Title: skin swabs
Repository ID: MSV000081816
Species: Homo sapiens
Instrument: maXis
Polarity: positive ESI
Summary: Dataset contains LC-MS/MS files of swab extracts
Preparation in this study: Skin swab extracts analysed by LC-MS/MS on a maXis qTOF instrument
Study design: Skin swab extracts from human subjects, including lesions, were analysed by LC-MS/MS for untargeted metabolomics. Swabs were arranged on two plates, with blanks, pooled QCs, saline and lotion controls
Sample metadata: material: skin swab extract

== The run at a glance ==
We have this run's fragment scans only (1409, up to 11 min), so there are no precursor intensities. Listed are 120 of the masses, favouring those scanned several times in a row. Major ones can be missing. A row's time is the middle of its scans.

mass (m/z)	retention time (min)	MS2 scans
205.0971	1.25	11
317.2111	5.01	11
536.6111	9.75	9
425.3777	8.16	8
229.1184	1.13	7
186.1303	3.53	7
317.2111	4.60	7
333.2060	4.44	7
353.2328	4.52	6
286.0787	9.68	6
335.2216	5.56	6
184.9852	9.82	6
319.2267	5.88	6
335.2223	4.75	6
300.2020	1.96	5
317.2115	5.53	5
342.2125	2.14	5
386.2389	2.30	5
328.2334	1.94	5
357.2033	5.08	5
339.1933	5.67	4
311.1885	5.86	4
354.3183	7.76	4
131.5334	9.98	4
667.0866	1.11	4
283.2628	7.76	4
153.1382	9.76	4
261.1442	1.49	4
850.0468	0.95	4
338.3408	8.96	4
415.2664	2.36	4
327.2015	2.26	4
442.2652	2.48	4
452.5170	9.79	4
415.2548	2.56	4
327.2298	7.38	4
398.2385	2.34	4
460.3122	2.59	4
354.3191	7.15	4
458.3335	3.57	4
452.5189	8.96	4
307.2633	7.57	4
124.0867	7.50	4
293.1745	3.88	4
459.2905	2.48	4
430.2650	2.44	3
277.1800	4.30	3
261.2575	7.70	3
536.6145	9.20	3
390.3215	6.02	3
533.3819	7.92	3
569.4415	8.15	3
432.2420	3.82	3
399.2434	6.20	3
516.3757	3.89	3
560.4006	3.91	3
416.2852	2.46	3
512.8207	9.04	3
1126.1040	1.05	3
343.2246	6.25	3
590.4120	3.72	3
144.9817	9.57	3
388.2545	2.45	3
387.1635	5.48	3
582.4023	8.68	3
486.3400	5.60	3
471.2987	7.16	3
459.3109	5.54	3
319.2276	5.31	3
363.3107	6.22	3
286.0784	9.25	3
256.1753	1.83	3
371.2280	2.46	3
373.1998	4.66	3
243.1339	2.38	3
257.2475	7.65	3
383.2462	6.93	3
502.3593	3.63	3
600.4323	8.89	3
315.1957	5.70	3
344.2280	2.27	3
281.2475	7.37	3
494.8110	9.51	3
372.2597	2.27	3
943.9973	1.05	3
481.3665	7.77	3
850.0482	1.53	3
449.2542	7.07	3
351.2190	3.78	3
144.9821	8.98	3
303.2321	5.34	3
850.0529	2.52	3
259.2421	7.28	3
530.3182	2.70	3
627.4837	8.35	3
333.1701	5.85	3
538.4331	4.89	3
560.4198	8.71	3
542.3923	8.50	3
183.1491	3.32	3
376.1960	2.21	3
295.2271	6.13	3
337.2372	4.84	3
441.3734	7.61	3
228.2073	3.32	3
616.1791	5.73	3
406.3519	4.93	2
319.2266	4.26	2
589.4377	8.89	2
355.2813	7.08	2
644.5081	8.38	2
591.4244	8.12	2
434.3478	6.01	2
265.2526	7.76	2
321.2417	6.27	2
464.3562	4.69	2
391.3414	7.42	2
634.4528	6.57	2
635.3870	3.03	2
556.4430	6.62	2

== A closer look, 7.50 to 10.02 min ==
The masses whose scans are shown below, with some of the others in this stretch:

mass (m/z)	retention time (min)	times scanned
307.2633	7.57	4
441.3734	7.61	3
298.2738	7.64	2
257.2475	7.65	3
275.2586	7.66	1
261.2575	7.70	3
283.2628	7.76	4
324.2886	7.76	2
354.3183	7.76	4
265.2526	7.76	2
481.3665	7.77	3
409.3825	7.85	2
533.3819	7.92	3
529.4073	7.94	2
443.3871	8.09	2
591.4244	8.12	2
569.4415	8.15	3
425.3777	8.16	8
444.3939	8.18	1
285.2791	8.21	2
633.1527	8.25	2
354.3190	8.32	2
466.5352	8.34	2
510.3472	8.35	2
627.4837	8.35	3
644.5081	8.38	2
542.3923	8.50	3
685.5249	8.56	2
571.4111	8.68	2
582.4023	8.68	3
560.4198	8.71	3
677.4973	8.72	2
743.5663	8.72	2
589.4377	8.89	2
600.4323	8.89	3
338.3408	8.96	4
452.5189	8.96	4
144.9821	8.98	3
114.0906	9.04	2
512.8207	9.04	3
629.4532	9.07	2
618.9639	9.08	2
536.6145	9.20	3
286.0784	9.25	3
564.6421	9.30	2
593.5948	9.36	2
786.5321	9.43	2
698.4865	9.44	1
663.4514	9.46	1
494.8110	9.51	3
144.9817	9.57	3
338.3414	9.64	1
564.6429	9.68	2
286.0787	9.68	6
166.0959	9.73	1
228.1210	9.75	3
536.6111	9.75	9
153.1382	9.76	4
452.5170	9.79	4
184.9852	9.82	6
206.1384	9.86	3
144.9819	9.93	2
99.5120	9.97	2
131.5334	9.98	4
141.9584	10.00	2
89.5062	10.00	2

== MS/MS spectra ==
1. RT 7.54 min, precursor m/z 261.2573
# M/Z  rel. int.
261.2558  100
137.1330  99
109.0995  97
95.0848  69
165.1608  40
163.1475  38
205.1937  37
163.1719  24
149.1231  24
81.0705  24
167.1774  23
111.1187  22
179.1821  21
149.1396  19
Composition C19H33+; not identified further.
Peaks: 81.0705 C6H9+ | 95.0848 C7H11+ | 109.0995 C8H13+ | 137.1330 C10H17+ | 163.1475 C12H19+ (loss of C7H14) | 167.1774 C12H23+ (loss of C7H10) | 205.1937 C15H25+ (loss of C4H8) | 261.2558 C19H33+ (precursor)

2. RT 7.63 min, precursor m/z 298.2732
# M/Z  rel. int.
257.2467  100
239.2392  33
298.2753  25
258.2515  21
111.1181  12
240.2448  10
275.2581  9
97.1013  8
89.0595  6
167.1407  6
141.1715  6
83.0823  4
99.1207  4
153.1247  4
Composition C18H36NO2+; not identified further.
Peaks: 97.1013 C7H13+ | 111.1181 C8H15+ | 239.2392 C16H31O+ (loss of C2H5NO) | 257.2467 C16H33O2+ (loss of C2H3N) | 298.2753 C18H36NO2+ (precursor)

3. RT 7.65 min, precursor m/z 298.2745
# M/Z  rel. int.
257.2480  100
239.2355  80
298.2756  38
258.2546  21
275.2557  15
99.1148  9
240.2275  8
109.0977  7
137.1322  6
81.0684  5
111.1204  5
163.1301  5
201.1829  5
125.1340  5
Composition C18H36NO2+; not identified further.
Peaks: 81.0684 C6H9+ | 99.1148 C7H15+ | 125.1340 C9H17+ | 137.1322 C10H17+ | 201.1829 C12H25O2+ (loss of C6H11N) | 239.2355 C16H31O+ (loss of C2H5NO) | 257.2480 C16H33O2+ (loss of C2H3N) | 298.2756 C18H36NO2+ (precursor)

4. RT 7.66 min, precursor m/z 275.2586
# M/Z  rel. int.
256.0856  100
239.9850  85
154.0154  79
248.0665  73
Composition C16H35O3+; not identified further. Another ion of the same compound would help confirm this.

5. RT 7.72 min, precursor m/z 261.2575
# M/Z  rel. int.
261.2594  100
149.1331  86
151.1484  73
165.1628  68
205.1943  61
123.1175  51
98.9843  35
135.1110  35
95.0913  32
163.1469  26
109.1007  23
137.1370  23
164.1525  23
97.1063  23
Composition C19H33+; not identified further.
Peaks: 109.1007 C8H13+ | 123.1175 C9H15+ | 149.1331 C11H17+ | 151.1484 C11H19+ | 163.1469 C12H19+ (loss of C7H14) | 165.1628 C12H21+ (loss of C7H12) | 205.1943 C15H25+ (loss of C4H8) | 261.2594 C19H33+ (precursor)

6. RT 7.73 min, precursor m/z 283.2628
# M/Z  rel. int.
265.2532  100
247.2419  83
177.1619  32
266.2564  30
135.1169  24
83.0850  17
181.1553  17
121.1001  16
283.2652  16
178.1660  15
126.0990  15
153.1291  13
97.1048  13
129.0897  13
Composition C18H35O2+; not identified further. Likely class: Fatty Acyls.
Peaks: 83.0850 C6H11+ | 121.1001 C9H13+ | 129.0897 C7H13O2+ | 135.1169 C10H15+ | 153.1291 C10H17O+ | 247.2419 C18H31+ (loss of 2 H2O) | 265.2532 C18H33O+ (loss of H2O) | 283.2652 C18H35O2+ (precursor)

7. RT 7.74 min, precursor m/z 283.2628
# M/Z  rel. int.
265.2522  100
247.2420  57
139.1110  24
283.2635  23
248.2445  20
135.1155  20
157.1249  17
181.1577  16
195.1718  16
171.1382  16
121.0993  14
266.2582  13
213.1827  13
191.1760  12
Composition C18H35O2+; not identified further.
Peaks: 121.0993 C9H13+ | 135.1155 C10H15+ | 139.1110 C9H15O+ | 171.1382 C10H19O2+ | 181.1577 C12H21O+ | 195.1718 C13H23O+ (loss of C5H12O) | 213.1827 C13H25O2+ (loss of C5H10) | 247.2420 C18H31+ (loss of 2 H2O) | 265.2522 C18H33O+ (loss of H2O) | 283.2635 C18H35O2+ (precursor)

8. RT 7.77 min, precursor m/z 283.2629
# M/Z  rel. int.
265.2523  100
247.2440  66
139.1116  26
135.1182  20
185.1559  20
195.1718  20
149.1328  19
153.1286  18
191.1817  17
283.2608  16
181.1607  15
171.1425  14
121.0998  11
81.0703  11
Composition C18H35O2+; not identified further.
Peaks: 81.0703 C6H9+ | 121.0998 C9H13+ | 135.1182 C10H15+ | 139.1116 C9H15O+ | 149.1328 C11H17+ | 153.1286 C10H17O+ | 195.1718 C13H23O+ (loss of C5H12O) | 247.2440 C18H31+ (loss of 2 H2O) | 265.2523 C18H33O+ (loss of H2O) | 283.2608 C18H35O2+ (precursor)

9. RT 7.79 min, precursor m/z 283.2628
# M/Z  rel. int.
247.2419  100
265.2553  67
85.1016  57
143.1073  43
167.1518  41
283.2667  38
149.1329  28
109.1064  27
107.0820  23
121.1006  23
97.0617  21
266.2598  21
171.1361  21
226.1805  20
Composition C18H35O2+; not identified further.
Peaks: 85.1016 C6H13+ | 121.1006 C9H13+ | 143.1073 C8H15O2+ | 149.1329 C11H17+ | 171.1361 C10H19O2+ | 247.2419 C18H31+ (loss of 2 H2O) | 265.2553 C18H33O+ (loss of H2O)
Ranked candidates for C18H34O2 [M+H]+: 5-tetradecyloxolan-2-one, CCCCCCCCCCCCCCC1CCC(=O)O1, p=7% | other, p=93%

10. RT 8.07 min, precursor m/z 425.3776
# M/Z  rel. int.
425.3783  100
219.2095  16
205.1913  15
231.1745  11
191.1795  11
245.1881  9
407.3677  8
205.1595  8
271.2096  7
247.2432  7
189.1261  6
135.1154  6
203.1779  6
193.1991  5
Composition C30H49O+; not identified further.
Peaks: 135.1154 C10H15+ | 189.1261 C13H17O+ | 191.1795 C14H23+ | 203.1779 C15H23+ | 205.1595 C14H21O+ | 219.2095 C16H27+ | 231.1745 C16H23O+ | 245.1881 C17H25O+ | 247.2432 C18H31+ | 407.3677 C30H47+ (loss of H2O) | 425.3783 C30H49O+ (precursor)
Ranked candidates: Betulin, C=C(C)C1CCC2(CO)CCC3(C)C(CCC4C5(C)CCC(O)C(C)(C)C5CCC43C)C12 as [M+H-H2O]+, p=7% | Uvaol, CC1CCC2(CO)CCC3(C)C(=CCC4C5(C)CCC(O)C(C)(C)C5CCC43C)C2C1C as [M+H-H2O]+, p=6% | C=C(C)C1CCCC2=CCC3(C)C(CCC4C5(C)CCC(O)C(C)(C)C5CCC43C)C21 as [M+H]+, p=4% | other, p=83%

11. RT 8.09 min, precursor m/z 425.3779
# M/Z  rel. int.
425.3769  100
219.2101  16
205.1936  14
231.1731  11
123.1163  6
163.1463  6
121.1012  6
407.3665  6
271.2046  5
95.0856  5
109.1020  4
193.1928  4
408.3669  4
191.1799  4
Composition C30H49O+; not identified further.
Peaks: 95.0856 C7H11+ | 109.1020 C8H13+ | 121.1012 C9H13+ | 123.1163 C9H15+ | 163.1463 C12H19+ | 191.1799 C14H23+ | 193.1928 C14H25+ | 205.1936 C15H25+ | 219.2101 C16H27+ | 231.1731 C16H23O+ | 271.2046 C19H27O+ | 407.3665 C30H47+ (loss of H2O) | 425.3769 C30H49O+ (precursor)

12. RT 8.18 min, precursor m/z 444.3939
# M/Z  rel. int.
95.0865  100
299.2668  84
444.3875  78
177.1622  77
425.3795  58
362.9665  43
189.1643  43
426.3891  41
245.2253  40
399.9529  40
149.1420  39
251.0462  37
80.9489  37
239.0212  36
Fragments with one fitting formula: 95.0865 C7H11+. Formula: undetermined. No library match.

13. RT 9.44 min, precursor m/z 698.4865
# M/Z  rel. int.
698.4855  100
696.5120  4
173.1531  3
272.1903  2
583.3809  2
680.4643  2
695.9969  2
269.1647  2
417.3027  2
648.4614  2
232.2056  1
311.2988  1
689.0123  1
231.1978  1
Tentative composition C42H69NO5P+. Another ion of the same compound would help confirm this.

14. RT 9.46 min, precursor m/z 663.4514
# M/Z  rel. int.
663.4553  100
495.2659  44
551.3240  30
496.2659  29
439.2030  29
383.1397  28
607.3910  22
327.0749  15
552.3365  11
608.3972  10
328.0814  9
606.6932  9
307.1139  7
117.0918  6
Tentatively Tris(2,4-di-tert-butylphenyl)phosphate, CC(C)(C)c1ccc(OP(=O)(Oc2ccc(C(C)(C)C)cc2C(C)(C)C)Oc2ccc(C(C)(C)C)cc2C(C)(C)C)c(C(C)(C)C)c1 (C42H63O4P, [M+H]+).
Peaks: 307.1139 C23H15O+ | 327.0749 C18H16O4P+ | 383.1397 C22H24O4P+ | 439.2030 C26H32O4P+ | 495.2659 C30H40O4P+ | 551.3240 C34H48O4P+ | 607.3910 C38H56O4P+ (loss of C4H8) | 663.4553 C42H64O4P+ (precursor)
Ranked candidates for C42H63O4P [M+H]+: Tris(2,4-di-tert-butylphenyl)phosphate, CC(C)(C)c1ccc(OP(=O)(Oc2ccc(C(C)(C)C)cc2C(C)(C)C)Oc2ccc(C(C)(C)C)cc2C(C)(C)C)c(C(C)(C)C)c1, p=50% | tris(3,4-ditert-butylphenyl) phosphate, CC(C)(C)c1ccc(OP(=O)(Oc2ccc(C(C)(C)C)c(C(C)(C)C)c2)Oc2ccc(C(C)(C)C)c(C(C)(C)C)c2)cc1C(C)(C)C, p=4% | tris(3,5-ditert-butylphenyl) phosphate, CC(C)(C)c1cc(OP(=O)(Oc2cc(C(C)(C)C)cc(C(C)(C)C)c2)Oc2cc(C(C)(C)C)cc(C(C)(C)C)c2)cc(C(C)(C)C)c1, p=4% | tris(2,6-ditert-butylphenyl) phosphate, CC(C)(C)c1cccc(C(C)(C)C)c1OP(=O)(Oc1c(C(C)(C)C)cccc1C(C)(C)C)Oc1c(C(C)(C)C)cccc1C(C)(C)C, p=3% | other, p=39%

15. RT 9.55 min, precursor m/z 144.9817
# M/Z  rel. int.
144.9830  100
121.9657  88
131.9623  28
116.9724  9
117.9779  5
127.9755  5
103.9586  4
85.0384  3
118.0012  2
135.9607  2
Likely inorganic or metal-containing ion.

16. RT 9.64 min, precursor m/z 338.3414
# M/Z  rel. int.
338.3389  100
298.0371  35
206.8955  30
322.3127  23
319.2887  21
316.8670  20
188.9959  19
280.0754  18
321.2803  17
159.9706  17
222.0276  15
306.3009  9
Tentative composition C22H44NO+. This scan alone may not settle the call.

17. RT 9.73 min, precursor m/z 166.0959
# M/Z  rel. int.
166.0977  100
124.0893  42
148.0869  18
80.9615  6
Tentative composition C8H12N3O+.

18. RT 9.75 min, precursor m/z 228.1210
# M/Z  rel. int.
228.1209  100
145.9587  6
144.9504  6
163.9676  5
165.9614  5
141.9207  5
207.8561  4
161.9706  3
Composition C9H19NNaO4+; not identified further. Another ion of the same compound would help confirm this.

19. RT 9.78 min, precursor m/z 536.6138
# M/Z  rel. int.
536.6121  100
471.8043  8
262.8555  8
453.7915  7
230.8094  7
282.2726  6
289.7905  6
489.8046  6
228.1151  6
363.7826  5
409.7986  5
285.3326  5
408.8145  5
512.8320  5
Tentative composition C37H78N+. This scan alone may not settle the call.

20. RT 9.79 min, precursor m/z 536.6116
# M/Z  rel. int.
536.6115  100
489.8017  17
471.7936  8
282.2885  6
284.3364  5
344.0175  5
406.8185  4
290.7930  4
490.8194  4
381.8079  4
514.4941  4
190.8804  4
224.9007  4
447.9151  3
Tentative composition C37H78N+. This scan alone may not settle the call.

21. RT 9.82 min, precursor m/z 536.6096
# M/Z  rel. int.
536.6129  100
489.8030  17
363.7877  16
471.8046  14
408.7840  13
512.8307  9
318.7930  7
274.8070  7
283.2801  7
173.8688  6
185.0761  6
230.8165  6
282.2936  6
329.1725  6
Tentative composition C37H78N+. This scan alone may not settle the call.

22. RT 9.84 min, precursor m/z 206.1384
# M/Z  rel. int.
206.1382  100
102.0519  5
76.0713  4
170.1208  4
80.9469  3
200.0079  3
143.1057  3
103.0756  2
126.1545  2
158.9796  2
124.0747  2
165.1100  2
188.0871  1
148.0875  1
Tentative composition C9H20NO4+.

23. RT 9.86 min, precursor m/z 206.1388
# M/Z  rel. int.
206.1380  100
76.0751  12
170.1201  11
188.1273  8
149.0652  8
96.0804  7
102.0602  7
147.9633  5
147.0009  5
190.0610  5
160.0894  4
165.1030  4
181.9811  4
[M+H]+ of C9H19NO4; a weak lead is Dexpanthenol, CC(C)(CO)C(O)C(=O)NCCCO or something close to it.

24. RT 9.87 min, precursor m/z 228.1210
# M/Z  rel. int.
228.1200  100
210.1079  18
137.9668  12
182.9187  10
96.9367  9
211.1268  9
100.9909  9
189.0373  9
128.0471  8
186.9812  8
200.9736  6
Composition C9H19NNaO4+; not identified further. Another ion of the same compound would help confirm this.

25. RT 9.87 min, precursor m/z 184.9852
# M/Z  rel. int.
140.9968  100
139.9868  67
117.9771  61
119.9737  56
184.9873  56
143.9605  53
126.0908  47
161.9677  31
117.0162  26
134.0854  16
Likely inorganic or metal-containing ion. This scan alone may not settle the call.

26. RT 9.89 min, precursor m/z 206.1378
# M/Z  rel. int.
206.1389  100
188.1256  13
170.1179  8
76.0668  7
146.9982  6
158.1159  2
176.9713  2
Composition C9H20NO4+; not identified further. This scan alone may not settle the call.

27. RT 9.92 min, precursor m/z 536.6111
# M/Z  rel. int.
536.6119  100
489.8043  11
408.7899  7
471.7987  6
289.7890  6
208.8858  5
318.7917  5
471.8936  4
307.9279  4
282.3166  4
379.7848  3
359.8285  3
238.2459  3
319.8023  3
Tentative composition C37H78N+. This scan alone may not settle the call.

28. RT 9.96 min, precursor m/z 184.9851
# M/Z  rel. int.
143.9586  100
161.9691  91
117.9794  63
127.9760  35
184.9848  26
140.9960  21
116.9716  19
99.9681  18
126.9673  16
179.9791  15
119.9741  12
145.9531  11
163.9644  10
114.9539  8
Likely inorganic or metal-containing ion.

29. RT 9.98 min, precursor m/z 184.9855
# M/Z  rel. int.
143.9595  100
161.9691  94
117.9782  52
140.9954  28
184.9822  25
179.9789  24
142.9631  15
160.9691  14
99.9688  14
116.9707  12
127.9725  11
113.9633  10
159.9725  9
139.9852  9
Likely inorganic or metal-containing ion.

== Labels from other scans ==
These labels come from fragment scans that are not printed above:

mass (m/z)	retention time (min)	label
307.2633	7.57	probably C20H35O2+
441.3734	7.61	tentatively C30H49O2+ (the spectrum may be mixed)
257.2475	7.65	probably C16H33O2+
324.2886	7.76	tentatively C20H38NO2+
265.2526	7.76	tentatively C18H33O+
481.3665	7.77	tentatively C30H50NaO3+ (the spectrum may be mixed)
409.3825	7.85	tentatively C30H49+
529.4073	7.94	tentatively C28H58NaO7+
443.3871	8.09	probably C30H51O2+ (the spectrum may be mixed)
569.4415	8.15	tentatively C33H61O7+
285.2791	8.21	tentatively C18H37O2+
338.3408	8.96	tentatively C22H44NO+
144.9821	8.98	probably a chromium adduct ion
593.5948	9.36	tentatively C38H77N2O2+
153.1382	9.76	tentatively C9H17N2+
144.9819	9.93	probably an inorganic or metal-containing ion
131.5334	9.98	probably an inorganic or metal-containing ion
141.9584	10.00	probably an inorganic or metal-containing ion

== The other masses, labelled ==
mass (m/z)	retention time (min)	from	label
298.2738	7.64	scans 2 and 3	C18H36NO2+
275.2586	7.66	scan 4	probably C16H35O3+
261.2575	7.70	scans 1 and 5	C19H33+
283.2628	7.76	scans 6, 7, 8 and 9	C18H35O2+
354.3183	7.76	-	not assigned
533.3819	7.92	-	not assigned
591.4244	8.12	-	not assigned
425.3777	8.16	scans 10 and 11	C30H49O+
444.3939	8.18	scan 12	not assigned
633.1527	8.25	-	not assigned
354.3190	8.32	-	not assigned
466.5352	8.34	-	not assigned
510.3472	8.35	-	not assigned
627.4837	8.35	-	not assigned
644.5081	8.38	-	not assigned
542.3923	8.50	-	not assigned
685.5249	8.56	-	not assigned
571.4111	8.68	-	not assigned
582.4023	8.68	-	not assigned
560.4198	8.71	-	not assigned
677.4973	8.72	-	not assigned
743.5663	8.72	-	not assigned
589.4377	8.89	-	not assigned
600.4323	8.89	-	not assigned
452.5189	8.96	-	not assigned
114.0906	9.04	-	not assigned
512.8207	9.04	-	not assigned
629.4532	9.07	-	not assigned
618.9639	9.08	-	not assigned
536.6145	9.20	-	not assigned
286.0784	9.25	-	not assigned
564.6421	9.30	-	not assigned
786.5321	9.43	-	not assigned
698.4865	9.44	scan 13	tentatively C42H69NO5P+
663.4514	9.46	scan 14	tentatively Tris(2,4-di-tert-butylphenyl)phosphate, C42H63O4P [M+H]+, usually a lab contaminant
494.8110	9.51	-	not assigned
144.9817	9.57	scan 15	probably an inorganic or metal-containing ion
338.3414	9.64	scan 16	tentatively C22H44NO+
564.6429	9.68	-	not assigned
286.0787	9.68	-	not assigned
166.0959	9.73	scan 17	tentatively C8H12N3O+
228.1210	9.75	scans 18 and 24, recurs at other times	probably C9H19NNaO4+ (perhaps background, or a peak's tail)
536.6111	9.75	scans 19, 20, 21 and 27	tentatively C37H78N+
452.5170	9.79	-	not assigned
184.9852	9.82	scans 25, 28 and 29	probably an inorganic or metal-containing ion
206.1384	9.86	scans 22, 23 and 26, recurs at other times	tentatively Dexpanthenol or an isomer, C9H19NO4 [M+H]+ (perhaps background, or a peak's tail)
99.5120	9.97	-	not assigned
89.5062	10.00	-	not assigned